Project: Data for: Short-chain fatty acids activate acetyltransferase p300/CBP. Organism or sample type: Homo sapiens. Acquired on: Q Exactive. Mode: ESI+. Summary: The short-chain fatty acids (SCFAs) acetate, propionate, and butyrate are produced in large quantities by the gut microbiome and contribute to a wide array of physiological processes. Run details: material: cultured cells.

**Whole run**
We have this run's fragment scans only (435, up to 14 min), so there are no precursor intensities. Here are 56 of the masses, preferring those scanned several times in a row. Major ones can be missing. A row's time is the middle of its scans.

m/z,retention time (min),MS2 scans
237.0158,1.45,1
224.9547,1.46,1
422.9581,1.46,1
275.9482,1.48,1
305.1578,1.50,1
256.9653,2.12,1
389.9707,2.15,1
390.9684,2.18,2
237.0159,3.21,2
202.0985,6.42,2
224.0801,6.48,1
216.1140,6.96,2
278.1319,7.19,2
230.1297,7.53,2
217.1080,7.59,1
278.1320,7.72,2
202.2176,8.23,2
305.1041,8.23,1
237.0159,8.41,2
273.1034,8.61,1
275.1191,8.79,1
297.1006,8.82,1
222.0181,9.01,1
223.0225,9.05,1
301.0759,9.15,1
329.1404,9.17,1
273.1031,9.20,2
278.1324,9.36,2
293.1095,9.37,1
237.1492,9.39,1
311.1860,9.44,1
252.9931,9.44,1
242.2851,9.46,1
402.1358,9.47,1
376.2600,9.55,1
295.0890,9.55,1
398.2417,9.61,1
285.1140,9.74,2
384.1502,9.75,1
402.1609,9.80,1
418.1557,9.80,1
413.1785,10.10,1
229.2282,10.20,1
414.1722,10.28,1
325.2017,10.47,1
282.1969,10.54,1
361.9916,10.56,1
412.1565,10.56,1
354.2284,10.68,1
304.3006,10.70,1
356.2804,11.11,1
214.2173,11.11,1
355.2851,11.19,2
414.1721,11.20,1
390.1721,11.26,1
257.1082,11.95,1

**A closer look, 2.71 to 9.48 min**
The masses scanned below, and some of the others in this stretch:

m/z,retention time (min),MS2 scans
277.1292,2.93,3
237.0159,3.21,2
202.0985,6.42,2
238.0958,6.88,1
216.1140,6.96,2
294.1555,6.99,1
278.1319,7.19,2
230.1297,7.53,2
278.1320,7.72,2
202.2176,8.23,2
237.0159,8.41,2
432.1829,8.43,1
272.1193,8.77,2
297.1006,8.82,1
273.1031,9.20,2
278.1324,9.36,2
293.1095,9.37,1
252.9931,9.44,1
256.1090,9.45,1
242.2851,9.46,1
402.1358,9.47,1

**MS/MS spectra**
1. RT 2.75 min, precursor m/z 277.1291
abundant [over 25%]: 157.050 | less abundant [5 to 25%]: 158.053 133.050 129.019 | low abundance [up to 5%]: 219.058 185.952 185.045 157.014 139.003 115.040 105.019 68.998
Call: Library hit: Triethyl citrate; C12H20O7; [M+H]+; CCOC(=O)CC(O)(CC(=O)OCC)C(=O)OCC. Belongs to Carboxylic acids and derivatives.
Annotated peaks: m/z 68.998 C3HO2+; m/z 105.019 C3H5O4+; m/z 115.040 C5H7O3+; m/z 129.019 C5H5O4+; m/z 133.050 C5H9O4+

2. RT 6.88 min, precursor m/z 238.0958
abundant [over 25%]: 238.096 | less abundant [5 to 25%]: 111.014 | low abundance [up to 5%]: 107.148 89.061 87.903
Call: Composition C12H13N3NaO+; not identified further. This ion alone may not settle the call.

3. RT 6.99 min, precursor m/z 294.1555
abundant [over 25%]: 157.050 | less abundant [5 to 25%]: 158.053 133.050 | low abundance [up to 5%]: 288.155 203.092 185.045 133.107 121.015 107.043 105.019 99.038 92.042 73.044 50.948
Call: [M+NH4]+ of C12H20O7, probably Triethyl citrate, CCOC(=O)CC(O)(CC(=O)OCC)C(=O)OCC. Confidence 0.86. Class: Carboxylic acids and derivatives.
Annotated peaks: m/z 133.050 C5H9O4+
Structure candidates for C12H20O7 [M+NH4]+, most likely first: Triethyl citrate, CCOC(=O)CC(O)(CC(=O)OCC)C(=O)OCC, p=86%; something else, p=14%

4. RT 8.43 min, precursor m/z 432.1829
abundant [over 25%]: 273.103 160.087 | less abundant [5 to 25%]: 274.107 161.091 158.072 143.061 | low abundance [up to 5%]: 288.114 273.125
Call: Candidate ion formulas, none certain: C19H26N7O3S+, score 0.14. Small ions: 160.087 C9H10N3+, 158.072 C9H8N3+, 143.061 C9H7N2+.

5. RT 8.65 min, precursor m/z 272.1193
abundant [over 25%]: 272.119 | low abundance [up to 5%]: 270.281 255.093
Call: Composition C18H14N3+; not identified further. This scan alone may not settle the call.

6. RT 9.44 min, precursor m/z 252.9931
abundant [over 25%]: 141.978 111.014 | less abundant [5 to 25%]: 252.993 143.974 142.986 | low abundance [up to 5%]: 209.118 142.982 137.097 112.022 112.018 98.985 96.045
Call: Tentatively 2-(pyridin-2-yltrisulfanyl)pyridine, c1ccc(SSSc2ccccn2)nc1 (C10H8N2S3, [M+H]+). Confidence 0.52. Class: Pyridines and derivatives.
Annotated peaks: m/z 111.014 C5H5NS+•; m/z 141.978 C5H4NS2+; m/z 252.993 C10H9N2S3+ (precursor)
Structure candidates for C10H8N2S3 [M+H]+, most likely first: 2-(pyridin-2-yltrisulfanyl)pyridine, c1ccc(SSSc2ccccn2)nc1, p=52%; 3-(pyridin-3-yltrisulfanyl)pyridine, c1cncc(SSSc2cccnc2)c1, p=4%; 4-(pyridin-4-yltrisulfanyl)pyridine, c1cc(SSSc2ccncc2)ccn1, p=3%; something else, p=41%

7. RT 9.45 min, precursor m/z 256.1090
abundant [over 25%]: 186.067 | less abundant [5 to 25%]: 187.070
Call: Best ion formula, uncertain: C14H14N3O2+. Confidence 0.70.
Annotated peaks: m/z 186.067 C10H8N3O+

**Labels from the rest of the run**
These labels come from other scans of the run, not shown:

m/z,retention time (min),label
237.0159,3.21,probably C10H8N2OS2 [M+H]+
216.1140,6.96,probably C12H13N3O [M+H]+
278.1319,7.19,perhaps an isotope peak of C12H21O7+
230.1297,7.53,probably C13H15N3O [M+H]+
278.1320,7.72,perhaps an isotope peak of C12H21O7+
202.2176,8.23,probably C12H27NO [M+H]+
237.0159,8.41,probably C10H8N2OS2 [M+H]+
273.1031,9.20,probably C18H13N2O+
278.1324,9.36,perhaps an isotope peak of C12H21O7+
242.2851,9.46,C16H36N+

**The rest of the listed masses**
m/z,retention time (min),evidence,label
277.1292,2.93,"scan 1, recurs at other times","putatively Triethyl citrate, C12H20O7 [M+H]+, usually a lab contaminant (perhaps background, or a peak's tail)"
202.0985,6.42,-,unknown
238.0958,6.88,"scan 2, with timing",probably [M+Na]+ of the molecule that gives 216.1140 (C12H13N3O)
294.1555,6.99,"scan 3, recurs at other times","likely Triethyl citrate, C12H20O7 [M+NH4]+, usually a lab contaminant (perhaps background, or a peak's tail)"
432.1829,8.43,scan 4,unknown
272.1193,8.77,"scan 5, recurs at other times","probably C18H14N3+ (perhaps background, or a peak's tail)"
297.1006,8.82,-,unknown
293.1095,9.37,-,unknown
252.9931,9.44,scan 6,"tentatively 2-(pyridin-2-yltrisulfanyl)pyridine, C10H8N2S3 [M+H]+"
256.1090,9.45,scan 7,tentatively C14H14N3O2+
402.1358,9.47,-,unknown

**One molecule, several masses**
- At 6.96 min, 2 masses probably come from one molecule, C12H13N3O: 216.1140 [M+H]+ and 238.0958 [M+Na]+.